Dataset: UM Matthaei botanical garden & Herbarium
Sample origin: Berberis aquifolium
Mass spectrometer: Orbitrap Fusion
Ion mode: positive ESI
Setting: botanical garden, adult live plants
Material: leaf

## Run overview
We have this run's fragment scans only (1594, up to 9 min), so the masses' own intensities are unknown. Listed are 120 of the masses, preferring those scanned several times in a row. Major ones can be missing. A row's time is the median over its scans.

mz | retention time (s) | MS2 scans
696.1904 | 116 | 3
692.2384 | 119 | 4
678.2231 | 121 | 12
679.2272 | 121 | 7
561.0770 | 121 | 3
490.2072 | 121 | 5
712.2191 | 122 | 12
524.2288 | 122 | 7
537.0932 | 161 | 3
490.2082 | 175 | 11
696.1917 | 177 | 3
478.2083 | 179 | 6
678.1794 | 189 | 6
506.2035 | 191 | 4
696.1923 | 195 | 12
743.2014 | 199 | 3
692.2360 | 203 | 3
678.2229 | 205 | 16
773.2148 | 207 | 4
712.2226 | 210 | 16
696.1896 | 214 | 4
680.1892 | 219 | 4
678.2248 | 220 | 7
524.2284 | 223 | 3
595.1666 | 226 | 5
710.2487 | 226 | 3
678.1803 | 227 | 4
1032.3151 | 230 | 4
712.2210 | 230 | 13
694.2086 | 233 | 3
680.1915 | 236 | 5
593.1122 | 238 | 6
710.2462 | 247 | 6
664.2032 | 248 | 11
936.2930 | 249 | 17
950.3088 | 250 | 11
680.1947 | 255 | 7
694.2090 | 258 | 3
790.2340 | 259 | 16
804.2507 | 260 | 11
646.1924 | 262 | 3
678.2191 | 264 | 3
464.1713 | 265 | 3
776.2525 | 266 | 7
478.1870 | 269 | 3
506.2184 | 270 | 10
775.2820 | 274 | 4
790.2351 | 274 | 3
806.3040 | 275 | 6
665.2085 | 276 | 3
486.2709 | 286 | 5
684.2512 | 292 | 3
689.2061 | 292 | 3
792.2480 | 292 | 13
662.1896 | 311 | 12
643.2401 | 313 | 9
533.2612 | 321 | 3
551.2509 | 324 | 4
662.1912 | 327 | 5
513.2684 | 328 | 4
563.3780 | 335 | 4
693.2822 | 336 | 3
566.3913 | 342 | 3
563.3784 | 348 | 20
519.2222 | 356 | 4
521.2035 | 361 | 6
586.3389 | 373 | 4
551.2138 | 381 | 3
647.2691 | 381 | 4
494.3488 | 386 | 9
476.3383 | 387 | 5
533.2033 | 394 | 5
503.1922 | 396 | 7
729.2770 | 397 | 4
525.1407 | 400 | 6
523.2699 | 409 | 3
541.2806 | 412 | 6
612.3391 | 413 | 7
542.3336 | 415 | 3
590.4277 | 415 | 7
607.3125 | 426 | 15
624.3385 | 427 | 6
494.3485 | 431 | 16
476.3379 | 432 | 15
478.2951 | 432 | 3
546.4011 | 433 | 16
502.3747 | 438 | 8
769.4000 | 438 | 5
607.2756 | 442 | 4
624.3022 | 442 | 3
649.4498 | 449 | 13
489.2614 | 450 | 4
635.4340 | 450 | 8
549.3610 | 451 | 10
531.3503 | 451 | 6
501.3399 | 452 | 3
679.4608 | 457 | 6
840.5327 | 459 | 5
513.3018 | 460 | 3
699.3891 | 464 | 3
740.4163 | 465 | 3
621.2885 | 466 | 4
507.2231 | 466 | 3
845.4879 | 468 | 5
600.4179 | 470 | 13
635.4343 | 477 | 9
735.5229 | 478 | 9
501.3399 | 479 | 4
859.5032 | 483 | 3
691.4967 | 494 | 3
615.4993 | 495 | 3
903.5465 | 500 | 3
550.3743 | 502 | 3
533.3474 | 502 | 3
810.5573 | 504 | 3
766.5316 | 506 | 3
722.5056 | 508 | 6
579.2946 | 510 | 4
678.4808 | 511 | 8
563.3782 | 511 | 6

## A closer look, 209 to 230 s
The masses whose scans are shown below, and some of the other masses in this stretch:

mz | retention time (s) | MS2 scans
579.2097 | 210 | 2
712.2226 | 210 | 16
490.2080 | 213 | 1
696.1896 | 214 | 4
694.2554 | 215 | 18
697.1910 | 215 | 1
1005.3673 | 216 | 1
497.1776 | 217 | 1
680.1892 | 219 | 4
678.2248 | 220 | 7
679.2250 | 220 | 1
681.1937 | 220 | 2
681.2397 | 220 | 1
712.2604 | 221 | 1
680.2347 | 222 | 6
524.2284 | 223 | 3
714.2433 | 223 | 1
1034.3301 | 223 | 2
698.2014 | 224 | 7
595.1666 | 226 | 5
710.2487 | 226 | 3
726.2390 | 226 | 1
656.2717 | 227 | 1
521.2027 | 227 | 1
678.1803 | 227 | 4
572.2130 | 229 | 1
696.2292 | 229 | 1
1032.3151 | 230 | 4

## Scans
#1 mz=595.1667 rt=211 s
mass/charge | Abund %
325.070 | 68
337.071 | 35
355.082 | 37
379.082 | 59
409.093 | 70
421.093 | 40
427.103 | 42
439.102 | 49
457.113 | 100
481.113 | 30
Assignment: C27H30O15, seen as [M+H]+. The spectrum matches Vicenin 2, C1(CO)OC(c2c(O)c(C3OC(CO)C(O)C(O)C3O)c(O)c3c(=O)cc(-c4ccc(O)cc4)oc23)C(O)C(O)C1O (MSI level 2). Could also be 5,7-dihydroxy-3-(4-hydroxyphenyl)-6,8-bis[3,4,5-trihydroxy-6-(hydroxymethyl)oxan-2-yl]chromen-4-one (O=c1c(-c2ccc(O)cc2)coc2c(C3OC(CO)C(O)C(O)C3O)c(O)c(C3OC(CO)C(O)C(O)C3O)c(O)c12).
Peak formulas, by exact mass:
- m/z 325.070 C18H13O6+
- m/z 337.071 C19H13O6+
- m/z 355.082 C19H15O7+
- m/z 427.103 C22H19O9+
- m/z 457.113 C23H21O10+
- m/z 481.113 C25H21O10+

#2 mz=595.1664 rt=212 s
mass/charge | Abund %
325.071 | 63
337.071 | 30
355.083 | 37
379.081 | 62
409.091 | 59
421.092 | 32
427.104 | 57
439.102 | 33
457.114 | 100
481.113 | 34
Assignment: [M+H]+, C27H30O15, O=c1cc(-c2ccc(O)cc2)oc2c(C3OC(CO)C(O)C(O)C3O)c(O)c(C3OC(CO)C(O)C(O)C3O)c(O)c12, Vicenin 2 [level 2] The spectrum does not separate it from 5,7-dihydroxy-3-(4-hydroxyphenyl)-6,8-bis[3,4,5-trihydroxy-6-(hydroxymethyl)oxan-2-yl]chromen-4-one (O=c1c(-c2ccc(O)cc2)coc2c(C3OC(CO)C(O)C(O)C3O)c(O)c(C3OC(CO)C(O)C(O)C3O)c(O)c12).
Peak formulas, by exact mass:
- m/z 325.071 C18H13O6+
- m/z 337.071 C19H13O6+
- m/z 355.083 C19H15O7+
- m/z 427.104 C22H19O9+
- m/z 457.114 C23H21O10+
- m/z 481.113 C25H21O10+

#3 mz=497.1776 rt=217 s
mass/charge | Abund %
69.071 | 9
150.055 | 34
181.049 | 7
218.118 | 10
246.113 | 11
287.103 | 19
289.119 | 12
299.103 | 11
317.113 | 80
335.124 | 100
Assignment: Ion C22H29N2O11+, likely [M+H]+ of C22H28N2O11; structure open. Confidence 0.71.
Peak formulas, by exact mass:
- m/z 69.071 C5H9+
- m/z 150.055 C8H8NO2+
- m/z 181.049 C9H9O4+
- m/z 218.118 C13H16NO2+
- m/z 246.113 C14H16NO3+
- m/z 287.103 C15H15N2O4+
- m/z 289.119 C15H17N2O4+
- m/z 299.103 C16H15N2O4+
- m/z 317.113 C16H17N2O5+
- m/z 335.124 C16H19N2O6+

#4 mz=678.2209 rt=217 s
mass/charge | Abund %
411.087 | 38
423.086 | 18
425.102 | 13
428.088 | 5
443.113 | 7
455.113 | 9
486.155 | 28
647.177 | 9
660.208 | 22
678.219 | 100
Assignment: Ranked ion formulas (unconfirmed): C35H36NO13+, score 0.32.

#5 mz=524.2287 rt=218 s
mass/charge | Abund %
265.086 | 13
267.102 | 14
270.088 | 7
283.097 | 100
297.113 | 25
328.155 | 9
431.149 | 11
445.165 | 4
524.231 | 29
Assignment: Composition C29H34NO8+; not identified further. Confidence 0.99.
Peak formulas, by exact mass:
- m/z 265.086 C17H13O3+
- m/z 267.102 C17H15O3+
- m/z 283.097 C17H15O4+
- m/z 297.113 C18H17O4+
- m/z 328.155 C19H22NO4+
- m/z 431.149 C26H23O6+
- m/z 445.165 C27H25O6+
- m/z 524.231 C29H34NO8+ precursor

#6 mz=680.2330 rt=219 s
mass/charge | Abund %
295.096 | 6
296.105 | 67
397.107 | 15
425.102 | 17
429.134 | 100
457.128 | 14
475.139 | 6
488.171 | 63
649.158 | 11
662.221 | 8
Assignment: Ranked ion formulas (unconfirmed): C28H43NO16P+, score 0.51; C35H38NO13+, score 0.47. The first would be C28H42NO16P as [M+H]+. Assuming C28H43NO16P+: fragments: 662.221 C28H41NO15P+, 488.171 C21H31NO10P+, 475.139 C20H28O11P+, 457.128 C20H26O10P+, 429.134 C19H26O9P+, 296.105 C14H19NO4P+.

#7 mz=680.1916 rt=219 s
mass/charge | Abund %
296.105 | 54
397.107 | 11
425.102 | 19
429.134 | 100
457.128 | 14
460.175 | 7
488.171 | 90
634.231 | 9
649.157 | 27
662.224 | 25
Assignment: Ranked ion formulas (unconfirmed): C41H30NO9+, score 0.11.

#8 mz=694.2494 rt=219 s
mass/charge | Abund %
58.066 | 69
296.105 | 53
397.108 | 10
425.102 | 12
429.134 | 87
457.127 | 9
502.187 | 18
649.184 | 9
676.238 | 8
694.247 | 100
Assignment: Ranked ion formulas (unconfirmed): C36H40NO13+, score 0.79; C37H44NO8S2+, score 0.11. The first would be C36H39NO13 as [M+H]+. Assuming C36H40NO13+: fragments: 676.238 C36H38NO12+, 502.187 C29H28NO7+, 457.127 C27H21O7+, 429.134 C26H21O6+, 425.102 C26H17O6+, 397.108 C25H17O5+, 58.066 C3H8N+.

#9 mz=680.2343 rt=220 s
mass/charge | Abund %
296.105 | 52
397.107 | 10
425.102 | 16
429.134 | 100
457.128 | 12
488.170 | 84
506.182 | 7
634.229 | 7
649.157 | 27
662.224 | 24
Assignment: Mass differences fit H2O to 662.224. Ranked ion formulas (unconfirmed): C35H38NO13+, score 0.79. The first would be C35H37NO13 as [M+H]+. Assuming C35H38NO13+: assigned ions: 662.224 C35H36NO12+, 634.229 C34H36NO11+, 506.182 C28H28NO8+, 488.170 C28H26NO7+, 457.128 C27H21O7+, 429.134 C26H21O6+, 425.102 C26H17O6+, 397.107 C25H17O5+.

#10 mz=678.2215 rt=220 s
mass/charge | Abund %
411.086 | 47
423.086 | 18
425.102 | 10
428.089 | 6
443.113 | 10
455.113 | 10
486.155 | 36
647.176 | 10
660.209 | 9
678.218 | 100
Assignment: Ranked ion formulas (unconfirmed): C35H36NO13+, score 0.30.

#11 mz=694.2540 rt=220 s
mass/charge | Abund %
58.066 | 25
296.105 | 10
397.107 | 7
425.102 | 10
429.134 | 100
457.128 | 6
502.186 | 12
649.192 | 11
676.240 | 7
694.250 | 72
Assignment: C33H41FNO14+ fits the precursor's mass; [M+H]+ of C33H40FNO14. Structure not assigned.
Peak formulas, by exact mass:
- m/z 58.066 C3H8N+
- m/z 397.107 C22H18FO6+
- m/z 425.102 C23H18FO7+
- m/z 429.134 C23H22FO7+
- m/z 457.128 C24H22FO8+
- m/z 502.186 C26H29FNO8+
- m/z 649.192 C31H34FO14+ (loss of C2H7N)
- m/z 676.240 C33H39FNO13+ (loss of H2O)
- m/z 694.250 C33H41FNO14+ precursor

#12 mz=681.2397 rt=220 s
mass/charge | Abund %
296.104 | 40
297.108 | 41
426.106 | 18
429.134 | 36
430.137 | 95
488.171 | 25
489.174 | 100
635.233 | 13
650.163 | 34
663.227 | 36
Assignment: Best ion formula, uncertain: C30H42NaO16+. A better scan would help confirm this.

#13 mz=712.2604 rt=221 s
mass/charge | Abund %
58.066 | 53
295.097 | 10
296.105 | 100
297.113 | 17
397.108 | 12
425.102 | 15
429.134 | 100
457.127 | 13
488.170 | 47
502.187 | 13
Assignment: Low-mass fragments fit 58.066 C3H8N+. Ranked ion formulas (unconfirmed): C36H42NO14+, score 0.44.

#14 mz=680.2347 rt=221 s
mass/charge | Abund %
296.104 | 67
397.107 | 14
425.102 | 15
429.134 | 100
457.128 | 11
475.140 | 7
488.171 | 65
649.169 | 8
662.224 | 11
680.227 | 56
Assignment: Mass differences fit H2O to 662.224. Ranked ion formulas (unconfirmed): C35H38NO13+, score 0.79. The first would be C35H37NO13 as [M+H]+. Assuming C35H38NO13+: peaks explained: 662.224 C35H36NO12+, 488.171 C28H26NO7+, 475.140 C27H23O8+, 457.128 C27H21O7+, 429.134 C26H21O6+, 425.102 C26H17O6+, 397.107 C25H17O5+.

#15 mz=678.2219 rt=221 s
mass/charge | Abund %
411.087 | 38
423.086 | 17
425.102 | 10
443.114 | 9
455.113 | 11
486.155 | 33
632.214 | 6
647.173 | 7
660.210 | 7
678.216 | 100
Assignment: Ranked ion formulas (unconfirmed): C41H32N3O7+, score 0.34.

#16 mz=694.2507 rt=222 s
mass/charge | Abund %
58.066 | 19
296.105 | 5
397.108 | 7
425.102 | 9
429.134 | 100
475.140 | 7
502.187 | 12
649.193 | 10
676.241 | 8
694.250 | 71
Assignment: Low-mass fragments fit 58.066 C3H8N+. Ranked ion formulas (unconfirmed): C36H40NO13+, score 0.47.

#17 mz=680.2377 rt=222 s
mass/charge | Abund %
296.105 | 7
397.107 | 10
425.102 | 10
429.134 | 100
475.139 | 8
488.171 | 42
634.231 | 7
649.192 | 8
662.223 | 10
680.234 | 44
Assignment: Ranked ion formulas (unconfirmed): C32H39FNO14+, score 0.64. The first would be C32H38FNO14 as [M+H]+. Assuming C32H39FNO14+: assigned ions: 662.223 C32H37FNO13+, 649.192 C31H34FO14+, 634.231 C31H37FNO12+, 488.171 C25H27FNO8+, 475.139 C24H24FO9+, 429.134 C23H22FO7+, 425.102 C23H18FO7+, 397.107 C22H18FO6+.

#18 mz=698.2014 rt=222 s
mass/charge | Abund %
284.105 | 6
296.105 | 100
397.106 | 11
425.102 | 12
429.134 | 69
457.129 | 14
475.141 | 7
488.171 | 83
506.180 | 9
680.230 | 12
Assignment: Ranked ion formulas (unconfirmed): C41H32NO10+, score 0.38.

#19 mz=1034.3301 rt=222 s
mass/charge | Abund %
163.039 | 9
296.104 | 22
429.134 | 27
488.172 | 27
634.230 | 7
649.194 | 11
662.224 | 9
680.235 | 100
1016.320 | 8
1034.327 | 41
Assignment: Ion C52H52N5O18+, likely [2M+NH4]+ of C26H24N2O9; structure open. Another ion of the same compound would help confirm this. Confidence 0.80.
Peak formulas, by exact mass:
- m/z 163.039 C9H7O3+
- m/z 296.104 C16H14N3O3+
- m/z 1016.320 C52H50N5O17+ (loss of H2O)
- m/z 1034.327 C52H52N5O18+ precursor

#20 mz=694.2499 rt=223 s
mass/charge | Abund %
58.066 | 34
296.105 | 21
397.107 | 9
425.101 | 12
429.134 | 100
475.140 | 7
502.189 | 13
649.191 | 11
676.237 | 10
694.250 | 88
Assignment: Mass differences fit C2H7N to 649.191. Ranked ion formulas (unconfirmed): C36H40NO13+, score 0.85. The first would be C36H39NO13 as [M+H]+. Assuming C36H40NO13+: assigned ions: 676.237 C36H38NO12+, 649.191 C34H33O13+, 502.189 C29H28NO7+, 475.140 C27H23O8+, 429.134 C26H21O6+, 425.101 C26H17O6+, 397.107 C25H17O5+, 58.066 C3H8N+.

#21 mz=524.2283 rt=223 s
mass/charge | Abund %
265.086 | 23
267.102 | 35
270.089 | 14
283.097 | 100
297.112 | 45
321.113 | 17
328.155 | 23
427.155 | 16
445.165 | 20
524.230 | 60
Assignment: Ion C29H34NO8+, likely [M+H]+ of C29H33NO8; structure open. Confidence 0.95.
Peak formulas, by exact mass:
- m/z 265.086 C17H13O3+
- m/z 267.102 C17H15O3+
- m/z 270.089 C16H14O4+•
- m/z 283.097 C17H15O4+
- m/z 297.112 C18H17O4+
- m/z 321.113 C20H17O4+
- m/z 328.155 C19H22NO4+
- m/z 427.155 C27H23O5+
- m/z 445.165 C27H25O6+
- m/z 524.230 C29H34NO8+ precursor

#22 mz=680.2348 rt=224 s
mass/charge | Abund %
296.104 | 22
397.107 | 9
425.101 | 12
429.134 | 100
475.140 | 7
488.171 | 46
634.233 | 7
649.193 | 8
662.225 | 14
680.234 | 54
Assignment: Mass differences fit H2O to 662.225.

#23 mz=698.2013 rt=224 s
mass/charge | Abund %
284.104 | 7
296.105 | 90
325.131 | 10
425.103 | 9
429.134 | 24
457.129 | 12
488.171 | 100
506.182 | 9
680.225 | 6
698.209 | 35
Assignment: Ranked ion formulas (unconfirmed): C41H32NO10+, score 0.35.

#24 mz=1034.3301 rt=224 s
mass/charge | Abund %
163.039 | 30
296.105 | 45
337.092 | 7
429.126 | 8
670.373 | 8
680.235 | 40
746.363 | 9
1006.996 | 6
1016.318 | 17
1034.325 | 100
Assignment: Ion C52H52N5O18+, likely [2M+NH4]+ of C26H24N2O9; structure open. Another ion of the same compound would help confirm this. Confidence 0.80.
Peak formulas, by exact mass:
- m/z 163.039 C9H7O3+
- m/z 1016.318 C52H50N5O17+ (loss of H2O)
- m/z 1034.325 C52H52N5O18+ precursor

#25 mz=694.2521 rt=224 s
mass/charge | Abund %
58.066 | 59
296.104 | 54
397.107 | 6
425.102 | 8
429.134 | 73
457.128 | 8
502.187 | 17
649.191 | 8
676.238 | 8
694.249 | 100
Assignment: Low-mass fragments fit 58.066 C3H8N+. Ranked ion formulas (unconfirmed): C36H40NO13+, score 0.43.

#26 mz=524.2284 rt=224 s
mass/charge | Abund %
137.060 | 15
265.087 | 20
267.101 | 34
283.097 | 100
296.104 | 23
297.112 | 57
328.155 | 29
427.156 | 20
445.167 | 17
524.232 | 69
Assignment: Ranked ion formulas (unconfirmed): C29H34NO8+, score 0.76. Assuming C29H34NO8+: peaks explained: 445.167 C27H25O6+, 427.156 C27H23O5+, 328.155 C19H22NO4+, 297.112 C18H17O4+, 283.097 C17H15O4+, 267.101 C17H15O3+, 265.087 C17H13O3+, 137.060 C8H9O2+.

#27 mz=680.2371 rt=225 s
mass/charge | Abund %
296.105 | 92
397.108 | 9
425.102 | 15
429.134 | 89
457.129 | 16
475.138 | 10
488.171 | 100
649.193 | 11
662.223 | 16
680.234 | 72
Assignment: Ranked ion formulas (unconfirmed): C35H38NO13+, score 0.47.

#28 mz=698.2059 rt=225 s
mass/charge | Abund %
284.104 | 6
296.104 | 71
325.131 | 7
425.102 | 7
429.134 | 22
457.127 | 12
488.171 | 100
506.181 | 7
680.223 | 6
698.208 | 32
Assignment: Best ion formula, uncertain: C34H36NO15+. Confidence 0.51.
Peak formulas, by exact mass:
- m/z 296.104 C18H16O4+•
- m/z 425.102 C26H17O6+
- m/z 429.134 C26H21O6+
- m/z 457.127 C27H21O7+
- m/z 488.171 C28H26NO7+
- m/z 506.181 C28H28NO8+
- m/z 698.208 C34H36NO15+ precursor

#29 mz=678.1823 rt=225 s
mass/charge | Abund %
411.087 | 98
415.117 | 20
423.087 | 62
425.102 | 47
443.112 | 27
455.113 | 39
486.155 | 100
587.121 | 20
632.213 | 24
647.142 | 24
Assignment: Mass differences fit CH5N to 647.142, C3H9NO2 to 587.121. Ranked ion formulas (unconfirmed): C34H32NO14+, score 0.40.

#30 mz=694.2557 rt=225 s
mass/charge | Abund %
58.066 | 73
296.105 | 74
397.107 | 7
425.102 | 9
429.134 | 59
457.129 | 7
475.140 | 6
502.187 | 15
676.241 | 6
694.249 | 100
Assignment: Ranked ion formulas (unconfirmed): C42H36N3O7+, score 0.52. The first would be C42H35N3O7 as [M+H]+. Assuming C42H36N3O7+: assigned product ions: 502.187 C29H28NO7+, 457.129 C27H21O7+, 429.134 C26H21O6+, 425.102 C26H17O6+, 397.107 C25H17O5+, 58.066 C3H8N+.

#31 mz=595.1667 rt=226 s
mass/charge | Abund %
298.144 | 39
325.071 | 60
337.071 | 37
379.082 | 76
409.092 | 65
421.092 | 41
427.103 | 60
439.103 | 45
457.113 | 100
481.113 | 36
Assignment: Level 2: Vicenin 2 | C27H30O15 | [M+H]+ | O=c1cc(-c2ccc(O)cc2)oc2c(C3OC(CO)C(O)C(O)C3O)c(O)c(C3OC(CO)C(O)C(O)C3O)c(O)c12.
Peak formulas, by exact mass:
- m/z 325.071 C18H13O6+
- m/z 337.071 C19H13O6+
- m/z 427.103 C22H19O9+
- m/z 457.113 C23H21O10+
- m/z 481.113 C25H21O10+

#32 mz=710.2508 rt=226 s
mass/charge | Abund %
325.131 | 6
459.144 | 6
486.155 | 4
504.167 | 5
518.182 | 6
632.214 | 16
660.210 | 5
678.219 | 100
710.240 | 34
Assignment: Best ion formula, uncertain: C29H44NO19+. Another ion of the same compound would help confirm this.

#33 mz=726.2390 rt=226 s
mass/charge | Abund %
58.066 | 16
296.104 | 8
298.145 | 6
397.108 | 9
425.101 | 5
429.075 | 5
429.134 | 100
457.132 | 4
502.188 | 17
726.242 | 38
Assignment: Best ion formula, uncertain: C36H40NO15+. A better scan would help confirm this. Confidence 0.66.
Peak formulas, by exact mass:
- m/z 298.145 C18H20NO3+
- m/z 397.108 C25H17O5+
- m/z 425.101 C26H17O6+
- m/z 429.134 C26H21O6+
- m/z 502.188 C29H28NO7+
- m/z 726.242 C36H40NO15+ precursor

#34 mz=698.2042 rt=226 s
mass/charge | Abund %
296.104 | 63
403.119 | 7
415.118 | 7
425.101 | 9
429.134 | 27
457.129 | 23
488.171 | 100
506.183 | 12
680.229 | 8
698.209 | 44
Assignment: Ranked ion formulas (unconfirmed): C32H37NNaO15+, score 0.12.

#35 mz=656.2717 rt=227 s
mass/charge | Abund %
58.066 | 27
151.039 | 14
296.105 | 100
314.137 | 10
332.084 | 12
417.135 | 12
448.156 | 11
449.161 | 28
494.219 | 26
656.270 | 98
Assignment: Mass differences fit C6H10O5 to 494.219. Low-mass fragments fit 58.066 C3H8N+. Ranked ion formulas (unconfirmed): C34H42NO12+, score 0.18.

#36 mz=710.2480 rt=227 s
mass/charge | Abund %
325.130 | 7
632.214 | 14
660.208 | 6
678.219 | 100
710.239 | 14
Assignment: Ranked ion formulas (unconfirmed): C36H40NO14+, score 0.18.

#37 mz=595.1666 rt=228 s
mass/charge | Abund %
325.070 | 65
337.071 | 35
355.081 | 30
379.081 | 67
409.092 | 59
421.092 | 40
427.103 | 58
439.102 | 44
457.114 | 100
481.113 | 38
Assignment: [M+H]+, C27H30O15, O=c1cc(-c2ccc(O)cc2)oc2c(C3OC(CO)C(O)C(O)C3O)c(O)c(C3OC(CO)C(O)C(O)C3O)c(O)c12, Vicenin 2 [level 2] Ambiguous: 5,7-dihydroxy-3-(4-hydroxyphenyl)-6,8-bis[3,4,5-trihydroxy-6-(hydroxymethyl)oxan-2-yl]chromen-4-one (O=c1c(-c2ccc(O)cc2)coc2c(C3OC(CO)C(O)C(O)C3O)c(O)c(C3OC(CO)C(O)C(O)C3O)c(O)c12) fits too.
Peak formulas, by exact mass:
- m/z 325.070 C18H13O6+
- m/z 337.071 C19H13O6+
- m/z 355.081 C19H15O7+
- m/z 427.103 C22H19O9+
- m/z 457.114 C23H21O10+
- m/z 481.113 C25H21O10+

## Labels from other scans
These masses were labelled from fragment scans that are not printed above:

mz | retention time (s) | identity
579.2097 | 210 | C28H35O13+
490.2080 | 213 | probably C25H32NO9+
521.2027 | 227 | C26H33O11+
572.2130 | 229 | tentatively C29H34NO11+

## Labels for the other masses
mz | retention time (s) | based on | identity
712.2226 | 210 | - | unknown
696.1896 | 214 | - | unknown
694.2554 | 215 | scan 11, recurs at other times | probably C33H40FNO14 [M+H]+ (perhaps background, or a peak's tail)
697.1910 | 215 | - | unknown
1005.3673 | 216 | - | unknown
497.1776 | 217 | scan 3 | probably C22H28N2O11 [M+H]+
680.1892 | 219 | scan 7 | unknown
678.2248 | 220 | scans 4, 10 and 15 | unknown
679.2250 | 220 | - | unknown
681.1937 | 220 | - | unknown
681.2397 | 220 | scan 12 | tentatively C30H42NaO16+
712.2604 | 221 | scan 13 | unknown
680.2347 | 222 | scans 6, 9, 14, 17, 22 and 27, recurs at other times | unknown (perhaps background, or a peak's tail)
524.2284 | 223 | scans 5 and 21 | probably C29H33NO8 [M+H]+
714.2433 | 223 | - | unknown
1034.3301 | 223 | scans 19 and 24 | probably C26H24N2O9 [2M+NH4]+
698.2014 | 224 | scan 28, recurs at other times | tentatively C34H36NO15+ (perhaps background, or a peak's tail)
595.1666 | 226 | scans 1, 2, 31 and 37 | putatively Vicenin 2 or an isomer, C27H30O15 [M+H]+
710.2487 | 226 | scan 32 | tentatively C29H44NO19+
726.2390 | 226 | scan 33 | tentatively C36H40NO15+
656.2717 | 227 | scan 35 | unknown
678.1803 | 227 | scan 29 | unknown
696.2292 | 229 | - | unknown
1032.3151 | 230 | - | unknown